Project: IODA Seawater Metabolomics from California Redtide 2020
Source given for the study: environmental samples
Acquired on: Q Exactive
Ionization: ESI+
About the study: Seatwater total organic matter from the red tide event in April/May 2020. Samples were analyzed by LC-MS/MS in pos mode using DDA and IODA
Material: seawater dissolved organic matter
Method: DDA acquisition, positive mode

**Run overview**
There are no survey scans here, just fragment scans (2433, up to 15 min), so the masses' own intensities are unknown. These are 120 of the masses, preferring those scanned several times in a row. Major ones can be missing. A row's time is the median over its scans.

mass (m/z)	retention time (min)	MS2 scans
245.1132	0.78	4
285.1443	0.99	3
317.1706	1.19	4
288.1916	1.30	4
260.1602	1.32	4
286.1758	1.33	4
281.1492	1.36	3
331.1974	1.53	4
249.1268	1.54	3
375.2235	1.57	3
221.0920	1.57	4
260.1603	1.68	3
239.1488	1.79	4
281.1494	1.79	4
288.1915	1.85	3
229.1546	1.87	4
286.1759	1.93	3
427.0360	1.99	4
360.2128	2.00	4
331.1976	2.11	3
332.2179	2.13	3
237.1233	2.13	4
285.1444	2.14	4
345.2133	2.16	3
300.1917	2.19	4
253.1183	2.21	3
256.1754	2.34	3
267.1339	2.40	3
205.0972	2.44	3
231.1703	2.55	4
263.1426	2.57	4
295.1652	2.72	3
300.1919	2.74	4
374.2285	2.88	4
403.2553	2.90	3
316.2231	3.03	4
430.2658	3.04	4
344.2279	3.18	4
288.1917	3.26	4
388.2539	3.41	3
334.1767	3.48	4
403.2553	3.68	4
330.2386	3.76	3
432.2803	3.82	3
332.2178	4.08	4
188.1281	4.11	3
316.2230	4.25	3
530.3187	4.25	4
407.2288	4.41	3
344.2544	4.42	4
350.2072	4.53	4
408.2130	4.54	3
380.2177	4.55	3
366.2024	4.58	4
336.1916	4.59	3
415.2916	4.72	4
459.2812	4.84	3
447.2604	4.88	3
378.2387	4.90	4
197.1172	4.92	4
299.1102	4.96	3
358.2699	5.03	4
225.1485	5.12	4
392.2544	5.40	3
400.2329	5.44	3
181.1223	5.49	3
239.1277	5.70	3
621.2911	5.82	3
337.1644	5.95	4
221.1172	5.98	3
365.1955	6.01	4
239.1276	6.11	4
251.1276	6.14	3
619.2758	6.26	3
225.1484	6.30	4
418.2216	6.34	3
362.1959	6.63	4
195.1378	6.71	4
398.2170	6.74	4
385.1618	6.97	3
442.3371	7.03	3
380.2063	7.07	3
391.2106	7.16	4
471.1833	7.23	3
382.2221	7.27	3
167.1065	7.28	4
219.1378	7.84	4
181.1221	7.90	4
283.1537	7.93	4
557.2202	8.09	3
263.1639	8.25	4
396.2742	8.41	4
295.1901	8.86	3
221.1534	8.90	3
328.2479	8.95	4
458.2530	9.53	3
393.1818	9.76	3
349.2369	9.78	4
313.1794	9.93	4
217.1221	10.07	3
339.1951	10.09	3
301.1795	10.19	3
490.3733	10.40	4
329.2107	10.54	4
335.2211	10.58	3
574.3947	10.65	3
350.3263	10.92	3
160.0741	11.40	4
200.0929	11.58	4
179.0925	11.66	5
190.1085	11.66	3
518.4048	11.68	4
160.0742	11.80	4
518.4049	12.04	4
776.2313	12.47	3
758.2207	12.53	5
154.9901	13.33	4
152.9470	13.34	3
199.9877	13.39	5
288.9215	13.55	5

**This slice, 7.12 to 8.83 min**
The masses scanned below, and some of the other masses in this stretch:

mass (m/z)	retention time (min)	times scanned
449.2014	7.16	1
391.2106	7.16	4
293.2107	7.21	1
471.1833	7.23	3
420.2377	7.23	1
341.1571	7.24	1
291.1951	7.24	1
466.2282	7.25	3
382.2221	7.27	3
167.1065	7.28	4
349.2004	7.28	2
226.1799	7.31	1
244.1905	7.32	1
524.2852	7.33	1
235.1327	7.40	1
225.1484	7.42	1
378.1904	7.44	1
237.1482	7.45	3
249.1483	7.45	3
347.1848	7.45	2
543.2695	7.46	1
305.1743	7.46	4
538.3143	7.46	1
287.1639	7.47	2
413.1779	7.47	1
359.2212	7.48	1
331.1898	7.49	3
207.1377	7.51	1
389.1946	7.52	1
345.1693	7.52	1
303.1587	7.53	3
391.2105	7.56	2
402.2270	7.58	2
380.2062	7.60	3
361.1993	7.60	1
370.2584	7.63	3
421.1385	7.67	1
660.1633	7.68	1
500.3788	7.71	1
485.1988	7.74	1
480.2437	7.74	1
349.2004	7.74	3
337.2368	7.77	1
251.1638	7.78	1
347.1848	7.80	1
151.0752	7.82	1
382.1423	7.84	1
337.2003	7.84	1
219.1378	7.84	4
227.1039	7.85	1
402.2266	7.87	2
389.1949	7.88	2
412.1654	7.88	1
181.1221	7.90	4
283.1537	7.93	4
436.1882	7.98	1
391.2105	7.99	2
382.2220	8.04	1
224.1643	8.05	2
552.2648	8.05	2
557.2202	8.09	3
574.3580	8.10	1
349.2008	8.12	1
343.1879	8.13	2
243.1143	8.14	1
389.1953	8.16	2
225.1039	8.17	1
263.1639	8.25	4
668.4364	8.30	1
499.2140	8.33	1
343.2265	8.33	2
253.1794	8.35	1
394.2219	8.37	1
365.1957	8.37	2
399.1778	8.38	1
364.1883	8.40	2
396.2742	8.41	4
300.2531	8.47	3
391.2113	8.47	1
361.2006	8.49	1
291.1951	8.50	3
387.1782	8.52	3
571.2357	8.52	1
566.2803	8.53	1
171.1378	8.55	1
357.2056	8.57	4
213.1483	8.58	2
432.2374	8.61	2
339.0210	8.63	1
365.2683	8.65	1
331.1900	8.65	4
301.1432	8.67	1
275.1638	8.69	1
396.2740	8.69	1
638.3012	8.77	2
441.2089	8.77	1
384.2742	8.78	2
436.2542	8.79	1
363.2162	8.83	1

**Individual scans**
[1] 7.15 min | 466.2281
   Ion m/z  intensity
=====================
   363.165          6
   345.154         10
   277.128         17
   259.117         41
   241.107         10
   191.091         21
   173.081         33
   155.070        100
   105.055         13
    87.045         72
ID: Likely CC(O)CC(=O)OC(C)CC(=O)OC(C)CC(=O)OC(C)CC(=O)OC(C)CC(=O)O (C20H32O11, [M+NH4]+). (p = 0.74). Likely class: Carboxylic acids and derivatives.
Ranked candidates for C20H32O11 [M+NH4]+:
CC(O)CC(=O)OC(C)CC(=O)OC(C)CC(=O)OC(C)CC(=O)OC(C)CC(=O)O: 74%
something else: 26%
Annotated peaks:
m/z 363.165 C16H27O9+ loss of C4H9NO2
m/z 345.154 C16H25O8+ loss of C4H11NO3
m/z 277.128 C12H21O7+ loss of C8H15NO4
m/z 259.117 C12H19O6+
m/z 241.107 C12H17O5+
m/z 191.091 C8H15O5+
m/z 173.081 C8H13O4+
m/z 155.070 C8H11O3+
m/z 105.055 C4H9O3+
m/z 87.045 C4H7O2+

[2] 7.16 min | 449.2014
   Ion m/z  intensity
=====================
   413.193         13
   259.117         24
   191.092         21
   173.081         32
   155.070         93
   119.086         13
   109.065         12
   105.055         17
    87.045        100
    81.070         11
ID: [M+H]+ of C20H32O11; a weak lead is CC(O)CC(=O)OC(C)CC(=O)OC(C)CC(=O)OC(C)CC(=O)OC(C)CC(=O)O or something close to it. (p = 0.51). Likely class: Carboxylic acids and derivatives.
Ranked candidates for C20H32O11 [M+H]+:
CC(O)CC(=O)OC(C)CC(=O)OC(C)CC(=O)OC(C)CC(=O)OC(C)CC(=O)O: 31%
something else: 69%
Annotated peaks:
m/z 259.117 C12H19O6+ loss of C8H14O5
m/z 191.092 C8H15O5+
m/z 173.081 C8H13O4+
m/z 155.070 C8H11O3+
m/z 119.086 C9H11+
m/z 109.065 C7H9O+
m/z 105.055 C4H9O3+
m/z 87.045 C4H7O2+
m/z 81.070 C6H9+

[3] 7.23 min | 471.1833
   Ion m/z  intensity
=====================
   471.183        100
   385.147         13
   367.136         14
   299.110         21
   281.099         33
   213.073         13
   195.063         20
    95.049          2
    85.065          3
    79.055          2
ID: Elutes with scan 1, and together they fit one molecule, C20H32O11, as [M+NH4]+ there and [M+Na]+ here. Likely CC(O)CC(=O)OC(C)CC(=O)OC(C)CC(=O)OC(C)CC(=O)OC(C)CC(=O)O (C20H32O11, [M+Na]+). (p = 0.75). Likely class: Carboxylic acids and derivatives.
Ranked candidates for C20H32O11 [M+Na]+:
CC(O)CC(=O)OC(C)CC(=O)OC(C)CC(=O)OC(C)CC(=O)OC(C)CC(=O)O: 75%
something else: 25%
Annotated peaks:
m/z 471.183 C20H32NaO11+ (precursor)
m/z 385.147 C16H26NaO9+ loss of C4H6O2
m/z 367.136 C16H24NaO8+ loss of C4H8O3
m/z 299.110 C12H20NaO7+ loss of C8H12O4
m/z 281.099 C12H18NaO6+ loss of C8H14O5
m/z 213.073 C8H14NaO5+
m/z 195.063 C8H12NaO4+
m/z 95.049 C6H7O+
m/z 85.065 C5H9O+
m/z 79.055 C6H7+

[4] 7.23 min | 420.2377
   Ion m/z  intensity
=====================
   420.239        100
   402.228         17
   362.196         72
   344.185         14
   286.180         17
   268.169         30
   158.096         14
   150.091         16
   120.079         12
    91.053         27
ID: Ion C23H34NO6+, likely [M+H]+ of C23H33NO6; structure open. (p = 0.88).
Annotated peaks:
m/z 420.239 C23H34NO6+ (precursor)
m/z 402.228 C23H32NO5+ loss of H2O
m/z 362.196 C20H28NO5+ loss of C3H6O
m/z 344.185 C20H26NO4+ loss of C3H8O2
m/z 286.180 C18H24NO2+ loss of C5H10O4
m/z 268.169 C18H22NO+ loss of C5H12O5
m/z 158.096 C11H12N+
m/z 150.091 C9H12NO+

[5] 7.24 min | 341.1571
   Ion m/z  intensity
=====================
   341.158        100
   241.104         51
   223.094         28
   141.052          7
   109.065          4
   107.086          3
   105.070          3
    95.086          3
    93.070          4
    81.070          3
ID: Best ion formula, uncertain: C15H26NaO7+. The call may need more than this one scan. (p = 0.59).
Annotated peaks:
m/z 341.158 C15H26NaO7+ (precursor)
m/z 241.104 C10H18NaO5+ loss of C5H8O2
m/z 223.094 C10H16NaO4+ loss of C5H10O3
m/z 141.052 C5H10NaO3+
m/z 109.065 C7H9O+
m/z 107.086 C8H11+
m/z 105.070 C8H9+
m/z 95.086 C7H11+
m/z 93.070 C7H9+
m/z 81.070 C6H9+

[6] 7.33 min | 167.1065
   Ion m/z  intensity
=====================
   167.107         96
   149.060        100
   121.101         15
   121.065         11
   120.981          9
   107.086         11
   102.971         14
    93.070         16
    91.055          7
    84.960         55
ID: Ion C10H15O2+, likely [M+H]+ of C10H14O2; structure open. Some main peaks are unassigned, so the spectrum may be mixed.

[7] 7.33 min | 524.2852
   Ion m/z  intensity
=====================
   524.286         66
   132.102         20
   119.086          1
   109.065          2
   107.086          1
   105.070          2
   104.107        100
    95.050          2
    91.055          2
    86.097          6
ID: By mass alone: 132.102 C6H14NO2+, 104.107 C5H14NO+, 86.097 C5H12N+. Often a marker: 104.107 (choline); isomers are possible. Ranked ion formulas (unconfirmed): C27H42NO9+ 0.89. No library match.

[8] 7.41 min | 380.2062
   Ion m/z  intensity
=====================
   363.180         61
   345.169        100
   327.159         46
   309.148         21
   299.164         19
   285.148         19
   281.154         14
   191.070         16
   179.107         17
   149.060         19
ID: Ion C20H30NO6+, likely [M+NH4]+ of C20H26O6; structure open. (p = 0.98).
Annotated peaks:
m/z 363.180 C20H27O6+ loss of NH3
m/z 345.169 C20H25O5+ loss of H2O + NH3
m/z 327.159 C20H23O4+ loss of 2 H2O + NH3
m/z 309.148 C20H21O3+
m/z 299.164 C19H23O3+
m/z 285.148 C18H21O3+
m/z 281.154 C19H21O2+
m/z 191.070 C11H11O3+ loss of C9H19NO3
m/z 179.107 C11H15O2+
m/z 149.060 C9H9O2+

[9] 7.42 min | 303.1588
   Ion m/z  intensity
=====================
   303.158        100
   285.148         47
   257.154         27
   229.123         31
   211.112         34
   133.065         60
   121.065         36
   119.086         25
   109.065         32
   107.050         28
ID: The ion is C18H23O4+. (p = 1.00).
Annotated peaks:
m/z 303.158 C18H23O4+ (precursor)
m/z 285.148 C18H21O3+ loss of H2O
m/z 257.154 C17H21O2+ loss of CH2O2
m/z 229.123 C15H17O2+ loss of C3H6O2
m/z 211.112 C15H15O+ loss of C3H8O3
m/z 133.065 C9H9O+ loss of C9H14O3
m/z 121.065 C8H9O+ loss of C10H14O3
m/z 119.086 C9H11+ loss of C9H12O4
m/z 109.065 C7H9O+ loss of C11H14O3
m/z 107.050 C7H7O+ loss of C11H16O3

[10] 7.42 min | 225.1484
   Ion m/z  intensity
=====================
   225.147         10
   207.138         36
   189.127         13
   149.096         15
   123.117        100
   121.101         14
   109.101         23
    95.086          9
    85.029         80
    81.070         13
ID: The ion is C13H21O3+. (p = 1.00).
Annotated peaks:
m/z 225.147 C13H21O3+ (precursor)
m/z 207.138 C13H19O2+ loss of H2O
m/z 189.127 C13H17O+ loss of 2 H2O
m/z 149.096 C10H13O+ loss of C3H8O2
m/z 123.117 C9H15+ loss of C4H6O3
m/z 121.101 C9H13+ loss of C4H8O3
m/z 109.101 C8H13+ loss of C5H8O3
m/z 95.086 C7H11+ loss of C6H10O3
m/z 85.029 C4H5O2+ loss of C9H16O
m/z 81.070 C6H9+ loss of C7H12O3

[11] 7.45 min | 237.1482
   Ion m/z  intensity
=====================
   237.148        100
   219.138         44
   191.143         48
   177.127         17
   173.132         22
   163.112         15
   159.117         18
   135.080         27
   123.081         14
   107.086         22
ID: Ion C14H21O3+, likely [M+H]+ of C14H20O3; structure open. (p = 0.80).
Annotated peaks:
m/z 237.148 C14H21O3+ (precursor)
m/z 219.138 C14H19O2+ loss of H2O
m/z 191.143 C13H19O+ loss of CH2O2
m/z 177.127 C12H17O+ loss of C2H4O2
m/z 173.132 C13H17+ loss of CH2O2 + H2O
m/z 163.112 C11H15O+ loss of C3H6O2
m/z 159.117 C12H15+ loss of C2H6O3
m/z 135.080 C9H11O+ loss of C5H10O2
m/z 123.081 C8H11O+ loss of C6H10O2
m/z 107.086 C8H11+ loss of C6H10O3

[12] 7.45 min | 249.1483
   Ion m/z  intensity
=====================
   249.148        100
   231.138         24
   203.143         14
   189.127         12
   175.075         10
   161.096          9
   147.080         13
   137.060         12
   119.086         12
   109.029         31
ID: Ion C15H21O3+, likely [M+H]+ of C15H20O3; structure open. (p = 0.83).
Annotated peaks:
m/z 249.148 C15H21O3+ (precursor)
m/z 231.138 C15H19O2+ loss of H2O
m/z 203.143 C14H19O+ loss of CH2O2
m/z 189.127 C13H17O+ loss of C2H4O2
m/z 175.075 C11H11O2+ loss of C4H10O
m/z 161.096 C11H13O+ loss of C4H8O2
m/z 147.080 C10H11O+ loss of C5H10O2
m/z 137.060 C8H9O2+ loss of C7H12O
m/z 119.086 C9H11+ loss of C6H10O3
m/z 109.029 C6H5O2+ loss of C9H16O

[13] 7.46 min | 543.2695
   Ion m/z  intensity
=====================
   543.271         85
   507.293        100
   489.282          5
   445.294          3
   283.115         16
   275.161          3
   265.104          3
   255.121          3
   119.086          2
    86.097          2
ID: Best ion formula, uncertain: C26H45ClNaO8+. (p = 0.68).
Annotated peaks:
m/z 543.271 C26H45ClNaO8+ (precursor)
m/z 507.293 C26H44NaO8+ loss of HCl
m/z 283.115 C12H20NaO6+

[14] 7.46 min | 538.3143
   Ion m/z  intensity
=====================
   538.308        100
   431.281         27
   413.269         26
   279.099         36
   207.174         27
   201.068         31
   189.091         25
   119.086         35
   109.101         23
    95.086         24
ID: By mass alone: 119.086 C9H11+, 109.101 C8H13+, 95.086 C7H11+. Ranked ion formulas (unconfirmed): C25H49NO9P+ 0.44. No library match.

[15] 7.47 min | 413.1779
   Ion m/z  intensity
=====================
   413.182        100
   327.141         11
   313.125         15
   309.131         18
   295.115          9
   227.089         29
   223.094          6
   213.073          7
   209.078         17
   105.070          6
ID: By mass alone: 105.070 C8H9+. Ranked ion formulas (unconfirmed): C18H30NaO9+ 0.31. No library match.

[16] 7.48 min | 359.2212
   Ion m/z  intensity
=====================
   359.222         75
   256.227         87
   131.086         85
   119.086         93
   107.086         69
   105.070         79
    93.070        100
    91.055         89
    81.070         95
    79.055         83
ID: Ion C22H31O4+, likely [M+H]+ of C22H30O4; structure open. (p = 0.95).
Ranked candidates for C22H30O4 [M+H]+:
Canrenoic acid, CC12CCC(=O)C=C1C=CC1C2CCC2(C)C1CCC2(O)CCC(=O)O: 24%
13-epi-13-J4-NeuroP, CCC1C(=O)C=CC1C=CC(O)CC=CCC=CCC=CCCC(=O)O: 4%
something else: 72%
Annotated peaks:
m/z 359.222 C22H31O4+ (precursor)
m/z 131.086 C10H11+
m/z 119.086 C9H11+
m/z 107.086 C8H11+
m/z 105.070 C8H9+
m/z 93.070 C7H9+
m/z 91.055 C7H7+
m/z 81.070 C6H9+
m/z 79.055 C6H7+

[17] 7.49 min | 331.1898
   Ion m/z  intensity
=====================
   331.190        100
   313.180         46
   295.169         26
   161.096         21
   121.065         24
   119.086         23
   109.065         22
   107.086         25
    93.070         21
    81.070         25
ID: The ion is C20H27O4+. (p = 1.00).
Annotated peaks:
m/z 331.190 C20H27O4+ (precursor)
m/z 313.180 C20H25O3+ loss of H2O
m/z 295.169 C20H23O2+ loss of 2 H2O
m/z 161.096 C11H13O+ loss of C9H14O3
m/z 121.065 C8H9O+
m/z 119.086 C9H11+
m/z 109.065 C7H9O+
m/z 107.086 C8H11+
m/z 93.070 C7H9+
m/z 81.070 C6H9+

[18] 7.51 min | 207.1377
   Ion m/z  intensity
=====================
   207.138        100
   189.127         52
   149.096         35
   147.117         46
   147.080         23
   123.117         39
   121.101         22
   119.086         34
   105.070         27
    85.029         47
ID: The ion is C13H19O2+. (p = 1.00).
Annotated peaks:
m/z 207.138 C13H19O2+ (precursor)
m/z 189.127 C13H17O+ loss of H2O
m/z 149.096 C10H13O+ loss of C3H6O
m/z 147.117 C11H15+ loss of C2H4O2
m/z 147.080 C10H11O+ loss of C3H8O
m/z 123.117 C9H15+ loss of C4H4O2
m/z 121.101 C9H13+ loss of C4H6O2
m/z 119.086 C9H11+ loss of C4H8O2
m/z 105.070 C8H9+ loss of C5H10O2
m/z 85.029 C4H5O2+ loss of C9H14

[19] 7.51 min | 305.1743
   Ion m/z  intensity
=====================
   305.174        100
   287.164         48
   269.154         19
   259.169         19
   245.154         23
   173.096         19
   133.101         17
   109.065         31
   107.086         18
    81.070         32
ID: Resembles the [M+H-2H2O]+ spectrum of Dihydroartemisinin (CC1CCC2C(C)C(O)OC3OC4(C)CCC1C32OO4, m/z 249.1485); the precursor differs by +C3H4O. (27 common, 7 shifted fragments) Ion formula C18H25O4+. The formula is firmer than the structure.
Annotated peaks:
m/z 305.174 C18H25O4+ (precursor)
m/z 287.164 C18H23O3+ loss of H2O
m/z 269.154 C18H21O2+ loss of 2 H2O
m/z 259.169 C17H23O2+ loss of CH2O2
m/z 245.154 C16H21O2+ loss of C2H4O2
m/z 173.096 C12H13O+ loss of C6H12O3
m/z 133.101 C10H13+ loss of C8H12O4
m/z 109.065 C7H9O+ loss of C11H16O3
m/z 107.086 C8H11+ loss of C10H14O4
m/z 81.070 C6H9+

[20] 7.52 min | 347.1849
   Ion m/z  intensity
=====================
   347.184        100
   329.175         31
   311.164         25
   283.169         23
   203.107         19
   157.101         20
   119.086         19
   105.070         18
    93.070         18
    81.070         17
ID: The ion is C20H27O5+. (p = 0.99).
Annotated peaks:
m/z 347.184 C20H27O5+ (precursor)
m/z 329.175 C20H25O4+ loss of H2O
m/z 311.164 C20H23O3+ loss of 2 H2O
m/z 283.169 C19H23O2+ loss of CH2O2 + H2O
m/z 203.107 C13H15O2+ loss of C7H12O3
m/z 157.101 C12H13+ loss of C8H14O5
m/z 119.086 C9H11+
m/z 105.070 C8H9+
m/z 93.070 C7H9+
m/z 81.070 C6H9+

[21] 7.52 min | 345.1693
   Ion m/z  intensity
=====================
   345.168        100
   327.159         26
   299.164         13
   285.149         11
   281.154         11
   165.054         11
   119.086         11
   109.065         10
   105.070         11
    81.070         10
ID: The ion is C20H25O5+. (p = 1.00).
Annotated peaks:
m/z 345.168 C20H25O5+ (precursor)
m/z 327.159 C20H23O4+ loss of H2O
m/z 299.164 C19H23O3+ loss of CH2O2
m/z 285.149 C18H21O3+ loss of C2H4O2
m/z 281.154 C19H21O2+ loss of CH2O2 + H2O
m/z 165.054 C9H9O3+ loss of C11H16O2
m/z 119.086 C9H11+
m/z 109.065 C7H9O+
m/z 105.070 C8H9+
m/z 81.070 C6H9+

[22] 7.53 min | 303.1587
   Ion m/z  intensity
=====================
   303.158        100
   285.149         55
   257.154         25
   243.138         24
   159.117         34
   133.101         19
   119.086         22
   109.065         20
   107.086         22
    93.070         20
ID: The ion is C18H23O4+. (p = 1.00).
Annotated peaks:
m/z 303.158 C18H23O4+ (precursor)
m/z 285.149 C18H21O3+ loss of H2O
m/z 257.154 C17H21O2+ loss of CH2O2
m/z 243.138 C16H19O2+ loss of C2H4O2
m/z 159.117 C12H15+ loss of C6H8O4
m/z 133.101 C10H13+ loss of C8H10O4
m/z 119.086 C9H11+ loss of C9H12O4
m/z 109.065 C7H9O+ loss of C11H14O3
m/z 107.086 C8H11+ loss of C10H12O4
m/z 93.070 C7H9+

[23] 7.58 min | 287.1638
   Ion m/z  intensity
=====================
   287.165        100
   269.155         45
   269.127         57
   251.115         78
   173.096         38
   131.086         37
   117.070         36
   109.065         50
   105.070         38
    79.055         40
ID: The ion is C18H23O3+. (p = 1.00).
Annotated peaks:
m/z 287.165 C18H23O3+ (precursor)
m/z 269.155 C18H21O2+ loss of H2O
m/z 173.096 C12H13O+ loss of C6H10O2
m/z 131.086 C10H11+ loss of C8H12O3
m/z 117.070 C9H9+ loss of C9H14O3
m/z 109.065 C7H9O+ loss of C11H14O2
m/z 105.070 C8H9+ loss of C10H14O3
m/z 79.055 C6H7+

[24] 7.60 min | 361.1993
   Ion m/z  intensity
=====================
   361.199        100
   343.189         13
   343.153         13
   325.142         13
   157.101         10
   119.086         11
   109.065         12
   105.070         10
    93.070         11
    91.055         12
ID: The ion is C21H29O5+. This scan alone may not settle the call. (p = 0.92).
Annotated peaks:
m/z 361.199 C21H29O5+ (precursor)
m/z 343.189 C21H27O4+ loss of H2O
m/z 157.101 C12H13+
m/z 119.086 C9H11+
m/z 109.065 C7H9O+
m/z 105.070 C8H9+
m/z 93.070 C7H9+
m/z 91.055 C7H7+

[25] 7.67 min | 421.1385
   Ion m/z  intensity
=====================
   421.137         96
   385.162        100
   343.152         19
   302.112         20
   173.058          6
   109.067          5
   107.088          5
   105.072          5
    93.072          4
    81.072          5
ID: Ion C20H27ClNaO6+, likely [M+Na]+ of C20H27ClO6; structure open. This scan alone may not settle the call. (p = 0.80).
Annotated peaks:
m/z 421.137 C20H27ClNaO6+ (precursor)
m/z 385.162 C20H26NaO6+ loss of HCl
m/z 343.152 C18H24NaO5+ loss of C2H3ClO
m/z 302.112 C15H19NaO5+•
m/z 173.058 C9H10NaO2+

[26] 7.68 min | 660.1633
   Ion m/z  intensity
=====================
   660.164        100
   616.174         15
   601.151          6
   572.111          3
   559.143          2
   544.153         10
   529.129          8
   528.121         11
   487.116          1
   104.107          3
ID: Losses from the precursor: CO2 to 616.174, C5H8O4 to 528.121. By mass alone: 104.107 C5H14NO+. Often a marker: 104.107 (choline); isomers are possible. No confident formula. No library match.

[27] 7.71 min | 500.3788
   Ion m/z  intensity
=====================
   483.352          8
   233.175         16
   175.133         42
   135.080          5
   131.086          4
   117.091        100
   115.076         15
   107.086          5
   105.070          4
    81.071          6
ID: Likely PPG (8), CC(O)COC(C)COC(C)COC(C)COC(C)COC(C)COC(C)COC(C)CO (C24H50O9, [M+NH4]+). (p = 0.73). Likely class: Organooxygen compounds.
Ranked candidates for C24H50O9 [M+NH4]+:
PPG (8), CC(O)COC(C)COC(C)COC(C)COC(C)COC(C)COC(C)COC(C)CO: 73%
OCCCOCCCOCCCOCCCOCCCOCCCOCCCOCCCO: 5%
CC(O)COC(C)COC(C)COC(C)COCC(C)OCC(C)OCC(C)OCC(C)O: 4%
something else: 18%
Annotated peaks:
m/z 483.352 C24H51O9+ loss of NH3
m/z 233.175 C12H25O4+
m/z 175.133 C9H19O3+
m/z 135.080 C9H11O+
m/z 131.086 C10H11+
m/z 117.091 C6H13O2+
m/z 115.076 C6H11O2+
m/z 107.086 C8H11+
m/z 105.070 C8H9+
m/z 81.071 C6H9+

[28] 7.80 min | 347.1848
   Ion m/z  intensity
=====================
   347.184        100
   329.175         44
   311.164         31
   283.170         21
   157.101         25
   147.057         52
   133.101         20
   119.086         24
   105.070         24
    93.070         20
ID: The ion is C20H27O5+. (p = 1.00).
Annotated peaks:
m/z 347.184 C20H27O5+ (precursor)
m/z 329.175 C20H25O4+ loss of H2O
m/z 311.164 C20H23O3+ loss of 2 H2O
m/z 283.170 C19H23O2+ loss of CH2O2 + H2O
m/z 157.101 C12H13+ loss of C8H14O5
m/z 133.101 C10H13+
m/z 119.086 C9H11+
m/z 105.070 C8H9+
m/z 93.070 C7H9+

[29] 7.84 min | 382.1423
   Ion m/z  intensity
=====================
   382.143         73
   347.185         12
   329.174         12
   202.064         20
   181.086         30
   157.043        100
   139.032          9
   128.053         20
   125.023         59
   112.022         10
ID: [M+H]+ of C17H23N3O5S; a weak lead is CCCC(NC(=O)C1(C)CSC(C(C)=NO)=N1)c1cc(OC)cc(=O)o1 or something close to it. (p = 0.52).
Ranked candidates for C17H23N3O5S [M+H]+:
CCCC(NC(=O)C1(C)CSC(C(C)=NO)=N1)c1cc(OC)cc(=O)o1: 37%
CCCC(NC(=O)C1CSC(C(C)=NOC)=N1)c1cc(OC)cc(=O)o1: 3%
something else: 60%
Annotated peaks:
m/z 382.143 C17H24N3O5S+ (precursor)
m/z 181.086 C10H13O3+
m/z 157.043 C6H9N2OS+
m/z 139.032 C6H7N2S+
m/z 128.053 C6H10NS+
m/z 125.023 C6H5O3+
m/z 112.022 C5H6NS+

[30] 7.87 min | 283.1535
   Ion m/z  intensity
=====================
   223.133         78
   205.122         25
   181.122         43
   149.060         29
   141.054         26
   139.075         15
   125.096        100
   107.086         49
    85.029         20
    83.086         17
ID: Ion C15H23O5+, likely [M+H]+ of C15H22O5; structure open. (p = 0.89).
Annotated peaks:
m/z 223.133 C13H19O3+ loss of C2H4O2
m/z 205.122 C13H17O2+ loss of C2H6O3
m/z 181.122 C11H17O2+ loss of C4H6O3
m/z 149.060 C9H9O2+ loss of C6H14O3
m/z 141.054 C7H9O3+ loss of C8H14O2
m/z 139.075 C8H11O2+ loss of C7H12O3
m/z 125.096 C8H13O+ loss of C7H10O4
m/z 107.086 C8H11+ loss of C7H12O5
m/z 85.029 C4H5O2+ loss of C11H18O3
m/z 83.086 C6H11+

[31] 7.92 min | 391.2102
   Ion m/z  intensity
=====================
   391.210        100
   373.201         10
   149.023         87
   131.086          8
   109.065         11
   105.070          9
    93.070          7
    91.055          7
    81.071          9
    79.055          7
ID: The ion is C22H31O6+. This scan alone may not settle the call. (p = 0.95).
Annotated peaks:
m/z 391.210 C22H31O6+ (precursor)
m/z 373.201 C22H29O5+ loss of H2O
m/z 149.023 C8H5O3+
m/z 131.086 C10H11+
m/z 109.065 C7H9O+
m/z 105.070 C8H9+
m/z 93.070 C7H9+
m/z 91.055 C7H7+
m/z 81.071 C6H9+
m/z 79.055 C6H7+

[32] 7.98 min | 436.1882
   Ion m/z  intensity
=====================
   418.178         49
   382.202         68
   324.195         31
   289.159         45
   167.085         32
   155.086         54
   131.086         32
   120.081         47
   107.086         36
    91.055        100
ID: Losses from the precursor: H2O to 418.178. By mass alone: 155.086 C12H11+, 131.086 C10H11+, 120.081 C8H10N+, 107.086 C8H11+, 91.055 C7H7+. Often a marker: 120.081 (phenylalanine immonium), 91.055 (benzyl or tropylium); isomers are possible. No confident formula. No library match.

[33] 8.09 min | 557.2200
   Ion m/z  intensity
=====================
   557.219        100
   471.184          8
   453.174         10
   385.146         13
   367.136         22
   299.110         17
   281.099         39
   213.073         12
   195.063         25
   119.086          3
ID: Likely CC(O)CC(=O)OC(C)CC(=O)OC(C)CC(=O)OC(C)CC(=O)OC(C)CC(=O)OC(C)CC(=O)O (C24H38O13, [M+Na]+). (p = 0.76).
Ranked candidates for C24H38O13 [M+Na]+:
CC(O)CC(=O)OC(C)CC(=O)OC(C)CC(=O)OC(C)CC(=O)OC(C)CC(=O)OC(C)CC(=O)O: 76%
something else: 24%
Annotated peaks:
m/z 557.219 C24H38NaO13+ (precursor)
m/z 471.184 C20H32NaO11+ loss of C4H6O2
m/z 453.174 C20H30NaO10+ loss of C4H8O3
m/z 385.146 C16H26NaO9+ loss of C8H12O4
m/z 367.136 C16H24NaO8+ loss of C8H14O5
m/z 299.110 C12H20NaO7+
m/z 281.099 C12H18NaO6+
m/z 213.073 C8H14NaO5+
m/z 195.063 C8H12NaO4+
m/z 119.086 C9H11+

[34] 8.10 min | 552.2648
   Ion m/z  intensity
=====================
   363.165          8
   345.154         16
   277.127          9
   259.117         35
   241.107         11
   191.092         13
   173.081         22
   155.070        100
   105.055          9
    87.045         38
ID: Comes out with scan 33, and the two masses fit one molecule, C24H38O13, as [M+Na]+ there and [M+NH4]+ here. Likely CC(O)CC(=O)OC(C)CC(=O)OC(C)CC(=O)OC(C)CC(=O)OC(C)CC(=O)OC(C)CC(=O)O (C24H38O13, [M+NH4]+). (p = 0.75). Likely class: Carboxylic acids and derivatives.
Ranked candidates for C24H38O13 [M+NH4]+:
CC(O)CC(=O)OC(C)CC(=O)OC(C)CC(=O)OC(C)CC(=O)OC(C)CC(=O)OC(C)CC(=O)O: 75%
something else: 25%
Annotated peaks:
m/z 363.165 C16H27O9+ loss of C8H15NO4
m/z 345.154 C16H25O8+
m/z 259.117 C12H19O6+
m/z 241.107 C12H17O5+
m/z 191.092 C8H15O5+
m/z 173.081 C8H13O4+
m/z 155.070 C8H11O3+
m/z 105.055 C4H9O3+
m/z 87.045 C4H7O2+

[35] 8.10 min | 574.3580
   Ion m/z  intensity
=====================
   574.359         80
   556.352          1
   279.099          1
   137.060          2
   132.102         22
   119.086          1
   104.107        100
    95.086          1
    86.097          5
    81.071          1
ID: By mass alone: 132.102 C6H14NO2+, 104.107 C5H14NO+, 86.097 C5H12N+. Often a marker: 104.107 (choline); isomers are possible. No confident formula. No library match.

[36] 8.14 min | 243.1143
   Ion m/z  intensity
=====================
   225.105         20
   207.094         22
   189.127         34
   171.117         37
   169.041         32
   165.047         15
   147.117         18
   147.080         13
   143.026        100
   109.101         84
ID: Ion C13H20ClO2+, likely [M+H]+ of C13H19ClO2; structure open. (p = 0.87).
Annotated peaks:
m/z 225.105 C13H18ClO+ loss of H2O
m/z 207.094 C13H16Cl+ loss of 2 H2O
m/z 189.127 C13H17O+
m/z 171.117 C13H15+
m/z 169.041 C9H10ClO+ loss of C4H10O
m/z 165.047 C10H10Cl+
m/z 147.117 C11H15+ loss of C2H5ClO2
m/z 147.080 C10H11O+
m/z 143.026 C7H8ClO+ loss of C6H12O
m/z 109.101 C8H13+ loss of C5H7ClO2

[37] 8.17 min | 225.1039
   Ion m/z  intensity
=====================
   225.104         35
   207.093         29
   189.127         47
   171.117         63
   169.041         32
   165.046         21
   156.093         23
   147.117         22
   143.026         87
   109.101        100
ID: Elutes with scan 36, and together they fit one molecule, C13H19ClO2, as [M+H]+ there and [M+H-H2O]+ here. The ion is then C13H18ClO+.
Annotated peaks:
m/z 225.104 C13H18ClO+ (precursor)
m/z 207.093 C13H16Cl+ loss of H2O
m/z 189.127 C13H17O+ loss of HCl
m/z 171.117 C13H15+
m/z 169.041 C9H10ClO+ loss of C4H8
m/z 165.046 C10H10Cl+ loss of C3H8O
m/z 147.117 C11H15+ loss of C2H3ClO
m/z 143.026 C7H8ClO+ loss of C6H10
m/z 109.101 C8H13+ loss of C5H5ClO

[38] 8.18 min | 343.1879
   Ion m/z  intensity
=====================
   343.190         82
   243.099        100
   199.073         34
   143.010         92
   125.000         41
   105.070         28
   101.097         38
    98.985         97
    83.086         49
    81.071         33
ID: By mass alone: 105.070 C8H9+, 101.097 C6H13O+, 83.086 C6H11+, 81.071 C6H9+. Ranked ion formulas (unconfirmed): C14H32O7P+ 0.21; C19H28NaO4+ 0.14. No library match.

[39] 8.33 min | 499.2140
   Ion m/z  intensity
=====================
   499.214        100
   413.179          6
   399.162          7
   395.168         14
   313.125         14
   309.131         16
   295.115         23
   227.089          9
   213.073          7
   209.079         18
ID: No confident formula. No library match.

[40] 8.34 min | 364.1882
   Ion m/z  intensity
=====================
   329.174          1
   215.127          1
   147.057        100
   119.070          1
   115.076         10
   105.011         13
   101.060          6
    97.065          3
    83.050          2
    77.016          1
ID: By mass alone: 115.076 C6H11O2+, 101.060 C5H9O2+. Ranked ion formulas (unconfirmed): C16H31NO6P+ 0.21. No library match.

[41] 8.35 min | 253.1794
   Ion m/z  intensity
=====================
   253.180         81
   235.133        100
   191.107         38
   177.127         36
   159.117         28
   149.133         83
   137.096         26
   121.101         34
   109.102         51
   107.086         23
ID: The ion is C15H25O3+. (p = 1.00).
Annotated peaks:
m/z 253.180 C15H25O3+ (precursor)
m/z 191.107 C12H15O2+
m/z 177.127 C12H17O+ loss of C3H8O2
m/z 159.117 C12H15+
m/z 149.133 C11H17+ loss of C4H8O3
m/z 137.096 C9H13O+ loss of C6H12O2
m/z 121.101 C9H13+ loss of C6H12O3
m/z 109.102 C8H13+ loss of C7H12O3
m/z 107.086 C8H11+ loss of C7H14O3

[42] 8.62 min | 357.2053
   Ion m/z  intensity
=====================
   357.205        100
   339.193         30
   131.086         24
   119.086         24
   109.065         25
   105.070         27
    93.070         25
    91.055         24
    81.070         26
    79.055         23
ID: The ion is C22H29O4+. (p = 0.94).
Annotated peaks:
m/z 357.205 C22H29O4+ (precursor)
m/z 131.086 C10H11+
m/z 119.086 C9H11+
m/z 109.065 C7H9O+
m/z 105.070 C8H9+
m/z 93.070 C7H9+
m/z 91.055 C7H7+
m/z 81.070 C6H9+
m/z 79.055 C6H7+

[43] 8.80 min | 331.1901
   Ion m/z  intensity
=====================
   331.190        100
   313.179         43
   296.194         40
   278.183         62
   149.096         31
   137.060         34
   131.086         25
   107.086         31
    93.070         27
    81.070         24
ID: The ion is C20H27O4+. (p = 0.98).
Annotated peaks:
m/z 331.190 C20H27O4+ (precursor)
m/z 149.096 C10H13O+ loss of C10H14O3
m/z 137.060 C8H9O2+ loss of C12H18O2
m/z 131.086 C10H11+
m/z 107.086 C8H11+
m/z 93.070 C7H9+
m/z 81.070 C6H9+

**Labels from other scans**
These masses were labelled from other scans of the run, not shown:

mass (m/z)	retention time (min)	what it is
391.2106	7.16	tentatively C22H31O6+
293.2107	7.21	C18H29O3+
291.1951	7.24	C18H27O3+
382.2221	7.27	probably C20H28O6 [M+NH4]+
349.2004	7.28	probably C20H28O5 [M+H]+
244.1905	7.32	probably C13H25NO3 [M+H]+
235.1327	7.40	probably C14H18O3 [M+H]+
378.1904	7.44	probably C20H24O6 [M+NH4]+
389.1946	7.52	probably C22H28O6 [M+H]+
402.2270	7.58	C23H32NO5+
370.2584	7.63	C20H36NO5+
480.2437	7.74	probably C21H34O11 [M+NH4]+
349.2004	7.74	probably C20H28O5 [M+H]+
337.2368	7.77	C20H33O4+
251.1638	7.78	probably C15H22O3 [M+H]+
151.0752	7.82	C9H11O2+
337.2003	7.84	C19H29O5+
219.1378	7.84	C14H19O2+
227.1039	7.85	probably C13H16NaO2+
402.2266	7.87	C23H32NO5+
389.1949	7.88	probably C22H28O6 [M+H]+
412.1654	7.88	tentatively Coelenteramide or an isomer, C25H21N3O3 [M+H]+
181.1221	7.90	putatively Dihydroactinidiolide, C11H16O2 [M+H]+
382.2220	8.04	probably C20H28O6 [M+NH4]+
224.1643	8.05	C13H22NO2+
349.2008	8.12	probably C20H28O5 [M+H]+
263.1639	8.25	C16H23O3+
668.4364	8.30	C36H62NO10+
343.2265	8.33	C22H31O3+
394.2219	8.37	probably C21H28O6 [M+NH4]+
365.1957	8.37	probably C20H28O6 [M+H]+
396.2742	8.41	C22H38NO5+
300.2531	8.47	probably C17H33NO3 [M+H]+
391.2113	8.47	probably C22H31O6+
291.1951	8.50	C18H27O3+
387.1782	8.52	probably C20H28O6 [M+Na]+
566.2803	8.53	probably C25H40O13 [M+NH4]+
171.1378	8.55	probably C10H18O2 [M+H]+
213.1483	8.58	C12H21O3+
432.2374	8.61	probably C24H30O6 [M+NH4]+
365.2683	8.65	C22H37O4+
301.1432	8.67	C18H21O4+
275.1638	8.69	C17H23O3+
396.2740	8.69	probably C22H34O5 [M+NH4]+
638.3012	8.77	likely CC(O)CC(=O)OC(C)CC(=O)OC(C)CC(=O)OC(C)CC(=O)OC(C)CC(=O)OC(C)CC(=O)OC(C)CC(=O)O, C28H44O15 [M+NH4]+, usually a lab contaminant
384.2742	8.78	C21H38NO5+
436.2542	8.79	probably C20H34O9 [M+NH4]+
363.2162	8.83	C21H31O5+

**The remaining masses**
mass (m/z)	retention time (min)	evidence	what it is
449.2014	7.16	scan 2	tentatively CC(O)CC(=O)OC(C)CC(=O)OC(C)CC(=O)OC(C)CC(=O)OC(C)CC(=O)O or an isomer, C20H32O11 [M+H]+
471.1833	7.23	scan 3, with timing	probably [M+Na]+ of the molecule that gives 466.2282 (C20H32O11)
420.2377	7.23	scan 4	probably C23H33NO6 [M+H]+
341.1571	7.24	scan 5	tentatively C15H26NaO7+
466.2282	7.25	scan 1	likely CC(O)CC(=O)OC(C)CC(=O)OC(C)CC(=O)OC(C)CC(=O)OC(C)CC(=O)O, C20H32O11 [M+NH4]+
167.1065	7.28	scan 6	probably C10H14O2 [M+H]+ (the spectrum may be mixed)
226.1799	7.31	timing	probably [M+H-H2O]+ of the molecule that gives 244.1905 (C13H25NO3)
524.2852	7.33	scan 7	unassigned
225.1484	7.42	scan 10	C13H21O3+
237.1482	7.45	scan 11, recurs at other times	probably C14H20O3 [M+H]+ (perhaps background, or a peak's tail)
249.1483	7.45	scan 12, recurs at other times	probably C15H20O3 [M+H]+ (perhaps background, or a peak's tail)
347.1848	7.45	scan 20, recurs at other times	C20H27O5+ (perhaps background, or a peak's tail)
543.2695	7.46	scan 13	tentatively C26H45ClNaO8+
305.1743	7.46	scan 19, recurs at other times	C18H25O4+ (perhaps background, or a peak's tail)
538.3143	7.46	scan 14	unassigned
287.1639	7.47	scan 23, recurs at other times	C18H23O3+ (perhaps background, or a peak's tail)
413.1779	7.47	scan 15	unassigned
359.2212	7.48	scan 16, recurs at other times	probably C22H30O4 [M+H]+ (perhaps background, or a peak's tail)
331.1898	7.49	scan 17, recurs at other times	C20H27O4+ (perhaps background, or a peak's tail)
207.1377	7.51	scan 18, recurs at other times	C13H19O2+ (perhaps background, or a peak's tail)
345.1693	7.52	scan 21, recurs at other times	C20H25O5+ (perhaps background, or a peak's tail)
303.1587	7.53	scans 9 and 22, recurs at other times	C18H23O4+ (perhaps background, or a peak's tail)
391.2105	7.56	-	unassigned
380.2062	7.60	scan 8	probably C20H26O6 [M+NH4]+
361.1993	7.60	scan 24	probably C21H29O5+
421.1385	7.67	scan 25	probably C20H27ClO6 [M+Na]+
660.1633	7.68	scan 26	unassigned
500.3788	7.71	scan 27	likely PPG (8), C24H50O9 [M+NH4]+, usually a lab contaminant
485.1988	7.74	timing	probably [M+Na]+ of the molecule that gives 480.2437 (C21H34O11)
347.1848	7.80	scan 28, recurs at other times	C20H27O5+ (perhaps background, or a peak's tail)
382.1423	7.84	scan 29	tentatively CCCC(NC(=O)C1(C)CSC(C(C)=NO)=N1)c1cc(OC)cc(=O)o1 or an isomer, C17H23N3O5S [M+H]+
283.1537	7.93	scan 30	probably C15H22O5 [M+H]+
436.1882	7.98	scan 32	unassigned
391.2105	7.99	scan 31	probably C22H31O6+
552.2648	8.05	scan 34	likely CC(O)CC(=O)OC(C)CC(=O)OC(C)CC(=O)OC(C)CC(=O)OC(C)CC(=O)OC(C)CC(=O)O, C24H38O13 [M+NH4]+, usually a lab contaminant
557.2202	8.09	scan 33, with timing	probably [M+Na]+ of the molecule that gives 552.2648 (C24H38O13), usually a lab contaminant
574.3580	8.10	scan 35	unassigned
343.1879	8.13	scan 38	unassigned
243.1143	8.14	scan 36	probably C13H19ClO2 [M+H]+
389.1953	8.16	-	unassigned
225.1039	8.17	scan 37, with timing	probably [M+H-H2O]+ of the molecule that gives 243.1143 (C13H19ClO2)
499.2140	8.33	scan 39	unassigned
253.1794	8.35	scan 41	C15H25O3+
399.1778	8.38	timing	probably [M+Na]+ of the molecule that gives 394.2219 (C21H28O6)
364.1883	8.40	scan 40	unassigned
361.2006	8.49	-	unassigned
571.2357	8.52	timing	probably [M+Na]+ of the molecule that gives 566.2803 (C25H40O13)
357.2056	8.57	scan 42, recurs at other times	C22H29O4+ (perhaps background, or a peak's tail)
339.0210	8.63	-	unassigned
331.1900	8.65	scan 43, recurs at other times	C20H27O4+ (perhaps background, or a peak's tail)
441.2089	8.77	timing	probably [M+Na]+ of the molecule that gives 436.2542 (C20H34O9)

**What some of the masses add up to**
- At 7.25 min, 2 masses probably come from one molecule, likely CC(O)CC(=O)OC(C)CC(=O)OC(C)CC(=O)OC(C)CC(=O)OC(C)CC(=O)O (C20H32O11): 466.2282 [M+NH4]+ and 471.1833 [M+Na]+.
- At 7.32 min, 2 masses probably come from one molecule, C13H25NO3: 244.1905 [M+H]+ and 226.1799 [M+H-H2O]+.
- At 7.74 min, 2 masses probably come from one molecule, C21H34O11: 480.2437 [M+NH4]+ and 485.1988 [M+Na]+.
- At 8.05 min, 2 masses probably come from one molecule, likely CC(O)CC(=O)OC(C)CC(=O)OC(C)CC(=O)OC(C)CC(=O)OC(C)CC(=O)OC(C)CC(=O)O (C24H38O13), usually a lab contaminant: 552.2648 [M+NH4]+ and 557.2202 [M+Na]+.
- At 8.14 min, 2 masses probably come from one molecule, C13H19ClO2: 243.1143 [M+H]+ and 225.1039 [M+H-H2O]+.
- At 8.37 min, 2 masses probably come from one molecule, C21H28O6: 394.2219 [M+NH4]+ and 399.1778 [M+Na]+.
- At 8.53 min, 2 masses probably come from one molecule, C25H40O13: 566.2803 [M+NH4]+ and 571.2357 [M+Na]+.
- At 8.79 min, 2 masses probably come from one molecule, C20H34O9: 436.2542 [M+NH4]+ and 441.2089 [M+Na]+.